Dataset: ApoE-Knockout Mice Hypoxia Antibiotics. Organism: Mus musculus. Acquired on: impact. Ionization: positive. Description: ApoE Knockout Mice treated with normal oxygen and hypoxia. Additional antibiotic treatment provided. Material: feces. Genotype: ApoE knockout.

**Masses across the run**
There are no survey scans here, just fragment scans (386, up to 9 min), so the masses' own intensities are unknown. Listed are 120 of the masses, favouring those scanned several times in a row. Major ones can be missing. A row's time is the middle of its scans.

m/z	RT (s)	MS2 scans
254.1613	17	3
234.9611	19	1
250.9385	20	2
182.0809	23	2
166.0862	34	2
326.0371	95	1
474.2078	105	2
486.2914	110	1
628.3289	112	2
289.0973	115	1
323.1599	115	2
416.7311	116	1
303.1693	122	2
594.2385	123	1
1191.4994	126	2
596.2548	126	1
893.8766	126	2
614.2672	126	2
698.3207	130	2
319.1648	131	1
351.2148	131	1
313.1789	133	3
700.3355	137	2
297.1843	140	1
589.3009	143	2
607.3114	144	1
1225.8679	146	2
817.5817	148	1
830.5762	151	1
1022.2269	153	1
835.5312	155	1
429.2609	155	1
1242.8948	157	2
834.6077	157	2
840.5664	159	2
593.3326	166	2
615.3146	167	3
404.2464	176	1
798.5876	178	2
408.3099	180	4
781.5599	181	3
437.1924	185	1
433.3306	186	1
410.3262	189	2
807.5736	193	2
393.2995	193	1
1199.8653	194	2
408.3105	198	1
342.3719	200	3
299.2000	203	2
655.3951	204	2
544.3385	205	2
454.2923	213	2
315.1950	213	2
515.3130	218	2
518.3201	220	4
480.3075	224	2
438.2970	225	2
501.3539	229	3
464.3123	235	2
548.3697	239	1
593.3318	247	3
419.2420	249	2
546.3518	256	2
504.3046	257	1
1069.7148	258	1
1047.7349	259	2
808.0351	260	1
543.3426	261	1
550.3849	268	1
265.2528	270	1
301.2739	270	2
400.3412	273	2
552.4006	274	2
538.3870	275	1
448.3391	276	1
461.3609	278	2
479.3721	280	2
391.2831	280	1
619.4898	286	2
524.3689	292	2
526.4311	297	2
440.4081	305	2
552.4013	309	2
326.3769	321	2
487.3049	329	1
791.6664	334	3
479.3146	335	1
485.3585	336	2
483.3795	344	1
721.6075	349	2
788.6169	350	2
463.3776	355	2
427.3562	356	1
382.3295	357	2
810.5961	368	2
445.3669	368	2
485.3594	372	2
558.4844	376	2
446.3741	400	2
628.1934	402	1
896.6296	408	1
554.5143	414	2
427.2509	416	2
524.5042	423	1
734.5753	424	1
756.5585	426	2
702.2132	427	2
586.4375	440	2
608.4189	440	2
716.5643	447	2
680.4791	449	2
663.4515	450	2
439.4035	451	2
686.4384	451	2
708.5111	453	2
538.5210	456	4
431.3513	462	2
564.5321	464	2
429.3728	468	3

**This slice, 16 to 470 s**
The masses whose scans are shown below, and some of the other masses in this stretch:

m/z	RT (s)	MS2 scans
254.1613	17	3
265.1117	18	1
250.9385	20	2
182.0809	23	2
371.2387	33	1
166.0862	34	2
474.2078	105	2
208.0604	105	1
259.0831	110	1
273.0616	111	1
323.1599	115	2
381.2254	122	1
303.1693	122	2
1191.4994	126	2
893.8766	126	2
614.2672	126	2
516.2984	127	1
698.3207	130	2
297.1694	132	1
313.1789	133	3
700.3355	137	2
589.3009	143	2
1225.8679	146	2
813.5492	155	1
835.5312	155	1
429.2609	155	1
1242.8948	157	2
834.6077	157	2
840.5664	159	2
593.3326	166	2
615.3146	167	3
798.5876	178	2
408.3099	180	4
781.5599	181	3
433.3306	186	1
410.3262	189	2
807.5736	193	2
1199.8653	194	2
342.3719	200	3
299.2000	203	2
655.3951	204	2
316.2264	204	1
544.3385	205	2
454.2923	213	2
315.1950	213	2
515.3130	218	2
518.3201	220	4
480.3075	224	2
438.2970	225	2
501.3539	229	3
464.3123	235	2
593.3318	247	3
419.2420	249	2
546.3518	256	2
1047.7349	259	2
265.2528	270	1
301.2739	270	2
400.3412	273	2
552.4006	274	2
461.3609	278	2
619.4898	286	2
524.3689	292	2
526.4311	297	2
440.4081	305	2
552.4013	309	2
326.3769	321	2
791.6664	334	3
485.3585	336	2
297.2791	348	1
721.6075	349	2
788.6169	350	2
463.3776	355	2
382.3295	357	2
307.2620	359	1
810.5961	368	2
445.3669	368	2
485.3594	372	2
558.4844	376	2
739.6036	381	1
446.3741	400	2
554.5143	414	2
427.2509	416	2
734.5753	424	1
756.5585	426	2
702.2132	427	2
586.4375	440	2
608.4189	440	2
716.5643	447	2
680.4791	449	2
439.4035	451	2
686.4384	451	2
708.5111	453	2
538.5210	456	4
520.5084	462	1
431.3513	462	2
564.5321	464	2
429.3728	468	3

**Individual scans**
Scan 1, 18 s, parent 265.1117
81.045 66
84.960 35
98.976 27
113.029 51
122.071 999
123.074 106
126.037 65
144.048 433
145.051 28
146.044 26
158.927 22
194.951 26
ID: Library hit: Thiamine; C12H17N4OS; [M]+; Cc1ncc(C[n+]2csc(CCO)c2C)c(=N)[nH]1. Compound class: Organoheterocyclic compounds / Diazines.
Annotated peaks:
144.048 = C6H10NOS+ loss of C6H7N3
126.037 = C6H8NS+ loss of C6H9N3O
122.071 = C6H8N3+ (piece *Cc1cnc(C)[nH]c1=N)
81.045 = C4H5N2+ loss of C8H12N2OS

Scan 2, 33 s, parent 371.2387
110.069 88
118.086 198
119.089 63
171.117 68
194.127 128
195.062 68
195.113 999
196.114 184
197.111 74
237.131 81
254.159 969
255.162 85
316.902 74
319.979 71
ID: Fragments with one fitting formula: 171.117 C13H15+, 118.086 C5H12NO2+.

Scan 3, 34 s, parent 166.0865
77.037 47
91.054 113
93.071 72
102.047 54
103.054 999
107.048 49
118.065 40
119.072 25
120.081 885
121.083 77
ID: C9H11NO2, seen as [M+H]+. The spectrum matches Phenylalanine, NC(Cc1ccccc1)C(=O)O (MSI level 2). Compound class: Organic acids and derivatives > Carboxylic acids and derivatives.
Annotated peaks:
120.081 = C8H10N+ phenylalanine immonium
103.054 = C8H7+ loss of CH5NO2
91.054 = C7H7+ benzyl/tropylium

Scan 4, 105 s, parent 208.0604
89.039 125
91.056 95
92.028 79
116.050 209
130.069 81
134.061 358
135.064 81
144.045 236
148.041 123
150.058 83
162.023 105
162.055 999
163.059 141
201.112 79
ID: Ion formula C10H10NO4+; adduct and structure open. Estimated probability 0.97.
Ranked candidates for C10H9NO4 [M+H]+:
JS-1, O=C(O)C1Cc2cc(O)c(O)cc2C=N1, p=5%
2-methyl-5,6-dioxo-1,3-dihydroindole-2-carboxylic acid, CC1(C(=O)O)CC2=CC(=O)C(=O)C=C2N1, p=4%
4-(5-amino-2-hydroxyphenyl)-2-oxobut-3-enoic acid, Nc1ccc(O)c(C=CC(=O)C(=O)O)c1, p=3%
none of these, p=88%
Annotated peaks:
162.055 = C9H8NO2+ loss of CH2O2
144.045 = C9H6NO+ loss of CH2O2 + H2O
116.050 = C8H6N+ loss of C2H4O4
89.039 = C7H5+ loss of C3H5NO4

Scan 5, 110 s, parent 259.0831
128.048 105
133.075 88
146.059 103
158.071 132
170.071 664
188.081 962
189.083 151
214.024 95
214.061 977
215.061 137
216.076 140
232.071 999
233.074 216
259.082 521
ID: C12H11N4O3+; most likely C12H10N4O3 as [M+H]+. No structure assigned. Estimated probability 0.94. Likely class: Pteridines and derivatives.
Ranked candidates for C12H10N4O3 [M+H]+:
11-hydroxylumichrome, Cc1cc2nc3[nH]c(=O)[nH]c(=O)c3nc2cc1CO, p=30%
8-(hydroxymethyl)-7-methyl-1H-benzo[g]pteridine-2,4-dione, Cc1cc2nc3c(=O)[nH]c(=O)nc-3[nH]c2cc1CO (in silico), p=6%
none of these, p=64%
Annotated peaks:
259.082 = precursor
232.071 = C11H10N3O3+ loss of HCN
216.076 = C11H10N3O2+ loss of HNCO
214.061 = C11H8N3O2+ loss of CH3NO
188.081 = C10H10N3O+ loss of C2HNO2
170.071 = C10H8N3+ loss of C2H3NO3
158.071 = C9H8N3+ loss of C3H3NO3
146.059 = C9H8NO+ loss of C3H3N3O2

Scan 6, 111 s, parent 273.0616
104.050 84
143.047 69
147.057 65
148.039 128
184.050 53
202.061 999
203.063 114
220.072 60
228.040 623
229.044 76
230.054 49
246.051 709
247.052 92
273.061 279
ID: C12H9N4O4+; most likely C12H8N4O4 as [M+H]+. No structure assigned. Estimated probability 0.98. Likely class: Pteridines and derivatives.
Ranked candidates for C12H8N4O4 [M+H]+:
10-methyl-2,4-dioxobenzo[g]pteridine-7-carboxylic acid, Cn1c2nc(=O)[nH]c(=O)c-2nc2cc(C(=O)O)ccc21, p=25%
7-methyl-2,4-dioxo-1H-benzo[g]pteridine-8-carboxylic acid, Cc1cc2nc3c(=O)[nH]c(=O)[nH]c3nc2cc1C(=O)O, p=18%
8-methyl-2,4-dioxo-1H-benzo[g]pteridine-7-carboxylic acid, Cc1cc2nc3[nH]c(=O)[nH]c(=O)c3nc2cc1C(=O)O, p=11%
4-(2,6-dioxo-3,5-dihydropurin-8-yl)benzoic acid, O=C1NC(=O)C2N=C(c3ccc(C(=O)O)cc3)N=C2N1, p=5%
none of these, p=41%
Annotated peaks:
273.061 = precursor
246.051 = C11H8N3O4+ loss of HCN
228.040 = C11H6N3O3+ loss of CH3NO
202.061 = C10H8N3O2+ loss of C2HNO2
184.050 = C10H6N3O+ loss of C2H3NO3
148.039 = C8H6NO2+ loss of C4H3N3O2
104.050 = C7H6N+ loss of C5H3N3O4

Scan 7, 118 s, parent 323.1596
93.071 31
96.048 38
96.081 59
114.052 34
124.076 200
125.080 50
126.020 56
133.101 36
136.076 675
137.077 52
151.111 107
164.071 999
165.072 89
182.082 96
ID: Ion formula C16H23N2O5+; adduct and structure open. Estimated probability 0.98.
Annotated peaks:
164.071 = C9H10NO2+ loss of C7H13NO3
151.111 = C10H15O+ loss of C6H8N2O4
136.076 = C8H10NO+ loss of C8H13NO4
124.076 = C7H10NO+ loss of C9H13NO4
96.081 = C6H10N+

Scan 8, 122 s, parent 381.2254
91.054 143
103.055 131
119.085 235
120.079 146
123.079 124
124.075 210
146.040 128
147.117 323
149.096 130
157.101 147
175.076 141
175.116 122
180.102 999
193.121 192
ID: Fragments with one fitting formula: 157.101 C12H13+, 149.096 C10H13O+, 147.117 C11H15+, 91.054 C7H7+.

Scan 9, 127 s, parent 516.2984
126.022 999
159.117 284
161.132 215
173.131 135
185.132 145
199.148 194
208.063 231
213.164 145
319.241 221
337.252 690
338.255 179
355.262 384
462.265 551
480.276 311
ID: C26H46NO7S+; most likely C26H45NO7S as [M+H]+. No structure assigned. Estimated probability 0.98.
Annotated peaks:
480.276 = C26H42NO5S+ loss of 2 H2O
462.265 = C26H40NO4S+ loss of 3 H2O
355.262 = C24H35O2+
337.252 = C24H33O+
319.241 = C24H31+
213.164 = C16H21+
208.063 = C7H14NO4S+
199.148 = C15H19+
185.132 = C14H17+
161.132 = C12H17+
159.117 = C12H15+
126.022 = C2H8NO3S+

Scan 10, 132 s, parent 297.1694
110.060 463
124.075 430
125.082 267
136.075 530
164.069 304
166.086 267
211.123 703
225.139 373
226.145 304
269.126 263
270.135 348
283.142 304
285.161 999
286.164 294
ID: Fragments with one fitting formula: 125.082 C5H9N4+.

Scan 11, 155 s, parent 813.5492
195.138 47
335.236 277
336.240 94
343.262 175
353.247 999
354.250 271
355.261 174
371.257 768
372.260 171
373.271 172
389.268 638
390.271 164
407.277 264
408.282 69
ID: Ion formula C48H77O10+; adduct and structure open. Estimated probability 1.00. Likely class: Steroids and steroid derivatives.
Annotated peaks:
407.277 = C24H39O5+
389.268 = C24H37O4+
371.257 = C24H35O3+
355.261 = C24H35O2+
353.247 = C24H33O2+
343.262 = C23H35O2+
335.236 = C24H31O+
195.138 = C12H19O2+

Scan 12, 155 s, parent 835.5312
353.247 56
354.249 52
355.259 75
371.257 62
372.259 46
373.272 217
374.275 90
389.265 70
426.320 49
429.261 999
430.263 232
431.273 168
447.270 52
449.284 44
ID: Best ion formula, uncertain: C48H76NaO10+. Estimated probability 0.85. Likely class: Steroids and steroid derivatives.
Annotated peaks:
449.284 = C33H37O+
429.261 = C24H38NaO5+
389.265 = C22H38NaO4+
355.259 = C22H36NaO2+
353.247 = C24H33O2+

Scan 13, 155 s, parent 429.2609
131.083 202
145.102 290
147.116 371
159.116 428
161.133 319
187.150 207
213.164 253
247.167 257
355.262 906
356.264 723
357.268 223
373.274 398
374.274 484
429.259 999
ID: Tentatively 3-Dehydrocholic acid, CC(CCC(=O)O)C1CCC2C3C(O)CC4CC(=O)CCC4(C)C3CC(O)C12C or a related isomer (C24H38O5, [M+Na]+). Estimated probability 0.62.
Ranked candidates for C24H38O5 [M+Na]+:
3-Dehydrocholic acid, CC(CCC(=O)O)C1CCC2C3C(O)CC4CC(=O)CCC4(C)C3CC(O)C12C, p=46%
none of these, p=54%
Annotated peaks:
429.259 = precursor
247.167 = C14H24NaO2+ loss of C10H14O3
213.164 = C16H21+
159.116 = C12H15+
147.116 = C11H15+

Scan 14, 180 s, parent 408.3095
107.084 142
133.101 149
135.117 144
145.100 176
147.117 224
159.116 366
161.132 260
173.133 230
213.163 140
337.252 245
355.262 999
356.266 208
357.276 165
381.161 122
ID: C24H42NO4+; most likely C24H38O4 as [M+NH4]+. No structure assigned. Estimated probability 0.90. Likely class: Steroids and steroid derivatives.
Ranked candidates:
3a,7k-chenodeoxy-cholic-acid, CC(CCC(=O)O)C1CCC2C3C(=O)CC4CC(O)CCC4(C)C3CCC12C as [M+NH4]+, p=28%
7alpha-hydroxy-3-oxo-5beta-cholan-24-oate, CC(CCC(=O)O)C1CCC2C3C(O)CC4CC(=O)CCC4(C)C3CCC12C as [M+NH4]+, p=22%
CC(CCC(=O)O)C1CCC2C3CC(=O)C4CC(O)CCC4(C)C3CCC12C as [M+NH4]+, p=5%
CC(CCC(=O)O)C1CCC2C3C(O)CC4CC(N)CCC4(C)C3CC(O)C12C as [M+H]+, p=5%
none of these, p=40%
Annotated peaks:
355.262 = C24H35O2+ loss of 2 H2O + NH3
337.252 = C24H33O+
213.163 = C16H21+
173.133 = C13H17+
161.132 = C12H17+
159.116 = C12H15+
147.117 = C11H15+
145.100 = C11H13+
135.117 = C10H15+
133.101 = C10H13+

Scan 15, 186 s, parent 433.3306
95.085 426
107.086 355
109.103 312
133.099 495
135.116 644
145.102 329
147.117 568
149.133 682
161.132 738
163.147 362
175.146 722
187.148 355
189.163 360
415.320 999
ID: Ion formula C27H45O4+; adduct and structure open. Estimated probability 1.00.
Annotated peaks:
415.320 = C27H43O3+ loss of H2O
189.163 = C14H21+
187.148 = C14H19+
163.147 = C12H19+
161.132 = C12H17+
149.133 = C11H17+
147.117 = C11H15+
145.102 = C11H13+
135.116 = C10H15+
107.086 = C8H11+
95.085 = C7H11+

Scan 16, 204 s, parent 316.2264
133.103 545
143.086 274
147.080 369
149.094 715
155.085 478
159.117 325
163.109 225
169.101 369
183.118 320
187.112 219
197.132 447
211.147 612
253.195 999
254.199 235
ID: Ion formula C20H30NO2+; adduct and structure open. Estimated probability 0.95.
Ranked candidates:
CC(C)c1ccc2c(c1)C(O)CC1C(C)(C(N)=O)CCCC21C as [M+H]+ (in silico), p=8%
CC(C)c1ccc2c(c1)CC1OC(=O)C3(C)CCCC2(C)C13 as [M+NH4]+, p=7%
none of these, p=85%
Annotated peaks:
253.195 = C19H25+ loss of CH5NO2
211.147 = C16H19+ loss of C4H11NO2
197.132 = C15H17+ loss of C5H13NO2
187.112 = C13H15O+ loss of C7H15NO
169.101 = C13H13+ loss of C7H17NO2
159.117 = C12H15+ loss of C8H15NO2
155.085 = C12H11+ loss of C8H19NO2
147.080 = C10H11O+ loss of C10H19NO
143.086 = C11H11+ loss of C9H19NO2

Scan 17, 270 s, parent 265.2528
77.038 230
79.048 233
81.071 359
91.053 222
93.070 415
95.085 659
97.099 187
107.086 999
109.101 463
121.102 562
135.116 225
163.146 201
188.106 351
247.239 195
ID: Ion formula C18H33O+; adduct and structure open. Estimated probability 0.97.
Annotated peaks:
135.116 = C10H15+ loss of C8H18O
121.102 = C9H13+ loss of C9H20O
109.101 = C8H13+ loss of C10H20O
107.086 = C8H11+ loss of C10H22O
95.085 = C7H11+ loss of C11H22O
93.070 = C7H9+ loss of C11H24O
91.053 = C7H7+
77.038 = C6H5+

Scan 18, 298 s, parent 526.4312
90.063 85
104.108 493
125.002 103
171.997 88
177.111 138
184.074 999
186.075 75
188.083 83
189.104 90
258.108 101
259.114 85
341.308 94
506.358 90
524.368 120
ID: Unknown.

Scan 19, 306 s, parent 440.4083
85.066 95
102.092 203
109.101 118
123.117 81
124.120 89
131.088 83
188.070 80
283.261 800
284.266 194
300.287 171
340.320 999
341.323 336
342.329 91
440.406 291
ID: Best ion formula, uncertain: C27H54NO3+. A better scan would help confirm this.

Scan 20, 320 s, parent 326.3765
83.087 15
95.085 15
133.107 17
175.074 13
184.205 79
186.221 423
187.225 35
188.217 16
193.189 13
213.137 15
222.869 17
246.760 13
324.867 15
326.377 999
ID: Likely Didecyl-dimethylammonium, CCCCCCCCCC[N+](C)(C)CCCCCCCCCC or a close isomer (C22H48N, [M]+). Estimated probability 0.82. Likely class: Organonitrogen compounds. A better scan would help confirm this.
Ranked candidates for C22H48N [M]+:
Didecyl-dimethylammonium, CCCCCCCCCC[N+](C)(C)CCCCCCCCCC, p=27%
none of these, p=73%
Annotated peaks:
326.377 = precursor
186.221 = C12H28N+ loss of C10H20
184.205 = C12H26N+ loss of C10H22

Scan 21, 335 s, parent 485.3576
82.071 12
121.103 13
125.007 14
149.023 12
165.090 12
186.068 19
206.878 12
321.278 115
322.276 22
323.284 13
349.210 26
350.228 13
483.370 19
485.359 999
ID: Best ion formula, uncertain: C29H50NaO4+. Another ion of the same compound would help confirm this.

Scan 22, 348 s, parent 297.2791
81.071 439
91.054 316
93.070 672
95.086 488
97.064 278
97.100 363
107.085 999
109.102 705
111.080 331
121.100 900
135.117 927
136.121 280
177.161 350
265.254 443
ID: Ion formula C19H37O2+; adduct and structure open. Estimated probability 1.00.
Annotated peaks:
135.117 = C10H15+
121.100 = C9H13+
111.080 = C7H11O+ loss of C12H26O
109.102 = C8H13+ loss of C11H24O2
107.085 = C8H11+
97.100 = C7H13+
97.064 = C6H9O+
95.086 = C7H11+
93.070 = C7H9+
91.054 = C7H7+

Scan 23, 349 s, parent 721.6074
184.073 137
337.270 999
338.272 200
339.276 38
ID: Formula candidates: C43H81N2O6+, score 0.21.

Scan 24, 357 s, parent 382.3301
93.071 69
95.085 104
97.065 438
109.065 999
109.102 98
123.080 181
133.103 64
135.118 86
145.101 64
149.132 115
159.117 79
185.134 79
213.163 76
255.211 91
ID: Formula candidates: C23H44NO3+, score 0.59. Top candidate: [M+H]+ of C23H43NO3. Under C23H44NO3+: assigned product ions: 159.117 C12H15+, 149.132 C11H17+, 145.101 C11H13+, 123.080 C8H11O+, 109.102 C8H13+, 109.065 C7H9O+, 97.065 C6H9O+, 95.085 C7H11+.

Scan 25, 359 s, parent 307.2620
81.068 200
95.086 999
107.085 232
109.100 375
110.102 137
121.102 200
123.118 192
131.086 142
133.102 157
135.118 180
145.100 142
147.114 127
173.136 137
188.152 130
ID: Ion formula C20H35O2+; adduct and structure open. Estimated probability 1.00.
Annotated peaks:
131.086 = C10H11+
121.102 = C9H13+ loss of C11H22O2
109.100 = C8H13+ loss of C12H22O2
107.085 = C8H11+
95.086 = C7H11+

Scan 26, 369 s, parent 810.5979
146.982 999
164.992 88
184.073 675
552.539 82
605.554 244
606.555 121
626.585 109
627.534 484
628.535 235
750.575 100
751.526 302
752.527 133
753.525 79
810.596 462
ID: Ion formula C46H85NO8P+; adduct and structure open. Estimated probability 0.94. Likely class: Glycerophospholipids. A better scan would help confirm this.
Annotated peaks:
810.596 = precursor
751.526 = C43H76O8P+ loss of C3H9N
750.575 = C44H81NO6P+ loss of C2H4O2
627.534 = C41H71O4+ loss of C5H14NO4P
626.585 = C42H76NO2+ loss of C4H9O6P
605.554 = C42H71NO+•
184.073 = C5H15NO4P+

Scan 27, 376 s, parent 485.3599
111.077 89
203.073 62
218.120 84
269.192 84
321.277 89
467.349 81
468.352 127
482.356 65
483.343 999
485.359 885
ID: Best ion formula, uncertain: C29H50NaO4+. Another ion of the same compound would help confirm this.

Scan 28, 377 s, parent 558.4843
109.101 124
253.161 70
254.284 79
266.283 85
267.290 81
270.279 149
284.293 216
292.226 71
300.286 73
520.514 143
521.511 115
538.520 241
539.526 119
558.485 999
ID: Ion formula C34H65NNaO3+; adduct and structure open. Another ion of the same compound would help confirm this.

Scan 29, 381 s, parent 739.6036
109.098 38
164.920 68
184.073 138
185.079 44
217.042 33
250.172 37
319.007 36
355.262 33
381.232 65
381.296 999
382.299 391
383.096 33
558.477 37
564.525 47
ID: Ion formula C42H84NaO8+; adduct and structure open. Estimated probability 0.96.
Annotated peaks:
381.296 = C21H42NaO4+

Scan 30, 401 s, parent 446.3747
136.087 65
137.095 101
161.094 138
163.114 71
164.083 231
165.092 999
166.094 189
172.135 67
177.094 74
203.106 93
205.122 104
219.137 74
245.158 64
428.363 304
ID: Formula candidates: C25H53NO3P+, score 0.52; C27H48N3O2+, score 0.10. Top candidate: [M+H]+ of C25H52NO3P. Precursor loses H2O to 428.363. Fragments with one fitting formula: 165.092 C10H13O2+.

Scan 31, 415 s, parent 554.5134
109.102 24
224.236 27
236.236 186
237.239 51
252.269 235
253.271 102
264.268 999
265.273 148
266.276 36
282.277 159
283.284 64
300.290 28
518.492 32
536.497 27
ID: C34H68NO4+; most likely C34H67NO4 as [M+H]+. No structure assigned. Estimated probability 0.97.
Annotated peaks:
264.268 = C18H34N+
252.269 = C17H34N+
236.236 = C16H30N+

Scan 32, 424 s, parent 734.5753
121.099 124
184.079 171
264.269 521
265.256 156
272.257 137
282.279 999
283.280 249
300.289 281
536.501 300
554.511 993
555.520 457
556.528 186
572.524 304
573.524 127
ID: C40H80NO10+; most likely C40H79NO10 as [M+H]+. No structure assigned. Estimated probability 0.95. Likely class: Sphingolipids.
Annotated peaks:
572.524 = C34H70NO5+ loss of C6H10O5
556.528 = C34H70NO4+ loss of C6H10O6
536.501 = C34H66NO3+ loss of C6H14O7
300.289 = C18H38NO2+
282.279 = C18H36NO+
264.269 = C18H34N+

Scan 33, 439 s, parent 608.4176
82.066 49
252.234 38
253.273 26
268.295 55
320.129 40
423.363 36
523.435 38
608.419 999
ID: Best ion formula, uncertain: C36H60NNaO3P+. Another ion of the same compound would help confirm this.

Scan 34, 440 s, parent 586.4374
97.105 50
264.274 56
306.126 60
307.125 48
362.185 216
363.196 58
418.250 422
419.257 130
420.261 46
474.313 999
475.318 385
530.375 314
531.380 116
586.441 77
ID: C36H61NO3P+; most likely C36H60NO3P as [M+H]+. No structure assigned. Estimated probability 0.80. Likely class: Benzene and substituted derivatives.
Ranked candidates for C36H60NO3P [M+H]+:
CCCCN(CCCC)P(=O)(Oc1ccc(C(C)(C)C)cc1C(C)(C)C)Oc1ccc(C(C)(C)C)cc1C(C)(C)C (in silico), p=11%
CC(C)(C)c1cc(C(C)(C)C)c(OP(N)(=O)Oc2c(C(C)(C)C)cc(C(C)(C)C)cc2C(C)(C)C)c(C(C)(C)C)c1 (in silico), p=3%
none of these, p=86%
Annotated peaks:
586.441 = precursor
530.375 = C32H53NO3P+ loss of C4H8
474.313 = C28H45NO3P+ loss of C8H16
419.257 = C24H38NO3P+•
418.250 = C24H37NO3P+ loss of C12H24
306.126 = C16H21NO3P+

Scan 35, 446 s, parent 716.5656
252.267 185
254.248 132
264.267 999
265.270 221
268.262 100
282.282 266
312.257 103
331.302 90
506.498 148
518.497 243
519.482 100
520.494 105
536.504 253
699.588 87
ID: C40H78NO9+; most likely C40H77NO9 as [M+H]+. No structure assigned. A better scan would help confirm this. Estimated probability 0.71.
Annotated peaks:
536.504 = C34H66NO3+ loss of C6H12O6
268.262 = C17H34NO+
264.267 = C18H34N+
254.248 = C16H32NO+

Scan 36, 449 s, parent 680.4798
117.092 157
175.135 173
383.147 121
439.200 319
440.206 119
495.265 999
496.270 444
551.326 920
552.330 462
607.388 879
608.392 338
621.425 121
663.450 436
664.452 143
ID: [M+NH4]+ of C42H63O4P, probably Tris(2,4-di-tert-butylphenyl)phosphate, CC(C)(C)c1ccc(OP(=O)(Oc2ccc(C(C)(C)C)cc2C(C)(C)C)Oc2ccc(C(C)(C)C)cc2C(C)(C)C)c(C(C)(C)C)c1. Estimated probability 0.77. Likely class: Organic phosphoric acids and derivatives.
Ranked candidates for C42H63O4P [M+NH4]+:
Tris(2,4-di-tert-butylphenyl)phosphate, CC(C)(C)c1ccc(OP(=O)(Oc2ccc(C(C)(C)C)cc2C(C)(C)C)Oc2ccc(C(C)(C)C)cc2C(C)(C)C)c(C(C)(C)C)c1, p=77%
none of these, p=23%
Annotated peaks:
663.450 = C42H64O4P+ loss of NH3
607.388 = C38H56O4P+ loss of C4H11N
551.326 = C34H48O4P+ loss of C8H19N
495.265 = C30H40O4P+ loss of C12H27N
175.135 = C12H17N+•

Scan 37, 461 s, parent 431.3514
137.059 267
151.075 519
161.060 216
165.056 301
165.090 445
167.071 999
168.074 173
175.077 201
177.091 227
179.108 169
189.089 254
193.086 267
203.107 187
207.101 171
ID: Best ion formula, uncertain: C28H47O3+. Estimated probability 0.72.
Ranked candidates for C28H46O3 [M+H]+:
CC1=C(C)C2=C(CCC(C)(CCCC(C)CCCC(C)CCCC(C)C)O2)C(=O)C1=O, p=11%
CC(=CCC1=C(O)C(C)=C(C)C(=O)C1=O)CCCC(C)CCCC(C)CCCC(C)C, p=6%
Cc1c(O)cc2c(c1C)OC(C)(CCCC(C)CCCC(C)CCCC(C)C)CC2=O, p=5%
Cc1c(O)cc2c(c1C=O)OC(C)(CCCC(C)CCCC(C)CCCC(C)C)CC2, p=3%
none of these, p=75%
Annotated peaks:
207.101 = C12H15O3+
203.107 = C13H15O2+
193.086 = C11H13O3+
177.091 = C11H13O2+
167.071 = C9H11O3+
165.090 = C10H13O2+
161.060 = C10H9O2+
151.075 = C9H11O2+
137.059 = C8H9O2+

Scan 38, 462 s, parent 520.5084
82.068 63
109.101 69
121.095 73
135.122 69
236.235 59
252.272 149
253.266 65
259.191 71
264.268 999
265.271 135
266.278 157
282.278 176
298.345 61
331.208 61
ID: Cer 18:1;O2/16:0, C34H67NO3, [M+H-H2O]+; ceramide by its class-specific fragments. Double-bond positions are not determined.
Annotated peaks:
298.345 = C20H44N+
282.278 = C18H36NO+
264.268 = C18H34N+
109.101 = C8H13+

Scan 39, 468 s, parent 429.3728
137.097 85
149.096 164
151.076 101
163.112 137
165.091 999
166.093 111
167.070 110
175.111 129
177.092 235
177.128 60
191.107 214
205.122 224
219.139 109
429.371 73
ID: Best ion formula, uncertain: C29H49O2+. Estimated probability 0.58.
Annotated peaks:
429.371 = precursor
219.139 = C14H19O2+
205.122 = C13H17O2+
191.107 = C12H15O2+
177.128 = C12H17O+
177.092 = C11H13O2+
175.111 = C12H15O+
165.091 = C10H13O2+
163.112 = C11H15O+
151.076 = C9H11O2+
149.096 = C10H13O+
137.097 = C9H13O+

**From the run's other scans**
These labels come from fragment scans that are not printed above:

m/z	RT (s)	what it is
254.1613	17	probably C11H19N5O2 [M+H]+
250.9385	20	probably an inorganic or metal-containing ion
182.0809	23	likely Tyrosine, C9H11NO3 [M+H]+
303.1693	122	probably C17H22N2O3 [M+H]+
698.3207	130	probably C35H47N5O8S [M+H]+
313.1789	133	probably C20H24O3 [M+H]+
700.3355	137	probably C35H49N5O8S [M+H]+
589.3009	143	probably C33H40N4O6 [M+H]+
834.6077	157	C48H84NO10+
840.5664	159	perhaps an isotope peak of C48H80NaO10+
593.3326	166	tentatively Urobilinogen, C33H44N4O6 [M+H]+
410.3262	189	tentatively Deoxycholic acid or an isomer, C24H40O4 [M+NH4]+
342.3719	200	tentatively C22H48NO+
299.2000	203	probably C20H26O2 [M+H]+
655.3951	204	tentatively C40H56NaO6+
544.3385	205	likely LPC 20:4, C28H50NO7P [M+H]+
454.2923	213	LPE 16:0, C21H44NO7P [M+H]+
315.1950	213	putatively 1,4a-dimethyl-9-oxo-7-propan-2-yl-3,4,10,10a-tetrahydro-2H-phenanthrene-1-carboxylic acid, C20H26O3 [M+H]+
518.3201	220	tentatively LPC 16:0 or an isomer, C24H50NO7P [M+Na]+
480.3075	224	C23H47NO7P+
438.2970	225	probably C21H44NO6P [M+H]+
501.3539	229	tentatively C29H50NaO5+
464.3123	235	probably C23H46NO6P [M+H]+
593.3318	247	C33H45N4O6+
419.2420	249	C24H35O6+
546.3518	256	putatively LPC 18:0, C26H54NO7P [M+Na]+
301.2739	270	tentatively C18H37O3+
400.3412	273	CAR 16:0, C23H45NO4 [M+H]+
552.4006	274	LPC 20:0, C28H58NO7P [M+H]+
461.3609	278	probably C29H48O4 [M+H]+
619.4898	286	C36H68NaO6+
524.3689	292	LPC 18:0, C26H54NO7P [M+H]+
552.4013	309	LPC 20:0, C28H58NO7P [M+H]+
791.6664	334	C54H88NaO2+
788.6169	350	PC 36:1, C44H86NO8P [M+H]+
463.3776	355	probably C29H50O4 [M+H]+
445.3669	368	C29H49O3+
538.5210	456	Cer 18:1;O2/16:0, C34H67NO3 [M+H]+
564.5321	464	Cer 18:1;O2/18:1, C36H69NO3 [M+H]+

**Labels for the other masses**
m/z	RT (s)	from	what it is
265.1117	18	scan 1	putatively Thiamine, C12H17N4OS [M]+
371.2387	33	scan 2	unknown
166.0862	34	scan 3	putatively Phenylalanine, C9H11NO2 [M+H]+
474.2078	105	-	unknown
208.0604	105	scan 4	C10H10NO4+
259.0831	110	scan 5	probably C12H10N4O3 [M+H]+
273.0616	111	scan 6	probably C12H8N4O4 [M+H]+
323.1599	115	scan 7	C16H23N2O5+
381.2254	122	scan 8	unknown
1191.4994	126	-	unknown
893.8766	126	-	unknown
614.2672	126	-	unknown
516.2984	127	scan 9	probably C26H45NO7S [M+H]+
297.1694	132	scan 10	unknown
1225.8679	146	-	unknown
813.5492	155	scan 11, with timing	probably [2M+H]+ of the molecule that gives 429.2609 (tentatively 3-Dehydrocholic acid or an isomer)
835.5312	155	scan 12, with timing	probably [2M+Na]+ of the molecule that gives 429.2609 (tentatively 3-Dehydrocholic acid or an isomer)
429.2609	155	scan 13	tentatively 3-Dehydrocholic acid or an isomer, C24H38O5 [M+Na]+
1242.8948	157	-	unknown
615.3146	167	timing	probably [M+Na]+ of the molecule that gives 593.3326 (tentatively Urobilinogen)
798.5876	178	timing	probably [2M+NH4]+ of the molecule that gives 408.3099 (C24H38O4)
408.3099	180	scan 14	probably C24H38O4 [M+NH4]+
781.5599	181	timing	probably [2M+H]+ of the molecule that gives 408.3099 (C24H38O4)
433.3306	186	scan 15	C27H45O4+
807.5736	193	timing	probably [2M+Na]+ of the molecule that gives 410.3262 (tentatively Deoxycholic acid or an isomer)
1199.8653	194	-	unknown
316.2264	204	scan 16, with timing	probably [M+NH4]+ of the molecule that gives 299.2000 (C20H26O2)
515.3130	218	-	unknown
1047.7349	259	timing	probably [2M+H]+ of the molecule that gives 546.3518 (putatively LPC 18:0)
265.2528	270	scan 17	C18H33O+
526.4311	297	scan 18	unknown
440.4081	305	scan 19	tentatively C27H54NO3+
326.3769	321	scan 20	likely Didecyl-dimethylammonium or an isomer, C22H48N [M]+, usually a lab contaminant
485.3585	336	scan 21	tentatively C29H50NaO4+
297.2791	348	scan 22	C19H37O2+
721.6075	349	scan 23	unknown
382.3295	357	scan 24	unknown
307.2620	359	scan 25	C20H35O2+
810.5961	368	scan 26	probably C46H85NO8P+
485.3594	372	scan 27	tentatively C29H50NaO4+
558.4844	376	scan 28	probably C34H65NNaO3+
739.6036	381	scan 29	C42H84NaO8+
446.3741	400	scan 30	unknown
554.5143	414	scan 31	probably C34H67NO4 [M+H]+
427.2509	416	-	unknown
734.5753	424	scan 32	probably C40H79NO10 [M+H]+
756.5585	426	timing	probably [M+Na]+ of the molecule that gives 734.5753 (C40H79NO10)
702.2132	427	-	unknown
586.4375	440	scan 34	probably C36H60NO3P [M+H]+
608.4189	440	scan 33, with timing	probably [M+Na]+ of the molecule that gives 586.4375 (C36H60NO3P)
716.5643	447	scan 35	probably C40H77NO9 [M+H]+
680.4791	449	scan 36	likely Tris(2,4-di-tert-butylphenyl)phosphate, C42H63O4P [M+NH4]+, usually a lab contaminant
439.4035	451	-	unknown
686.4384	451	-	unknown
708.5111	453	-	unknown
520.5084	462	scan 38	Cer 18:1;O2/16:0, C34H67NO3 [M+H-H2O]+
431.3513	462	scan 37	tentatively C28H47O3+
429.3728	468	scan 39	tentatively C29H49O2+

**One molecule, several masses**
- At 155 s, 3 masses probably come from one molecule, tentatively 3-Dehydrocholic acid or an isomer (C24H38O5): 429.2609 [M+Na]+, 813.5492 [2M+H]+ and 835.5312 [2M+Na]+.
- At 166 s, 2 masses probably come from one molecule, tentatively Urobilinogen (C33H44N4O6): 593.3326 [M+H]+ and 615.3146 [M+Na]+.
- At 180 s, 3 masses probably come from one molecule, C24H38O4: 408.3099 [M+NH4]+, 781.5599 [2M+H]+ and 798.5876 [2M+NH4]+.
- At 189 s, 2 masses probably come from one molecule, tentatively Deoxycholic acid or an isomer (C24H40O4): 410.3262 [M+NH4]+ and 807.5736 [2M+Na]+.
- At 203 s, 2 masses probably come from one molecule, C20H26O2: 299.2000 [M+H]+ and 316.2264 [M+NH4]+.
- At 256 s, 2 masses probably come from one molecule, putatively LPC 18:0 (C26H54NO7P): 546.3518 [M+Na]+ and 1047.7349 [2M+H]+.
- At 424 s, 2 masses probably come from one molecule, C40H79NO10: 734.5753 [M+H]+ and 756.5585 [M+Na]+.
- At 440 s, 2 masses probably come from one molecule, C36H60NO3P: 586.4375 [M+H]+ and 608.4189 [M+Na]+.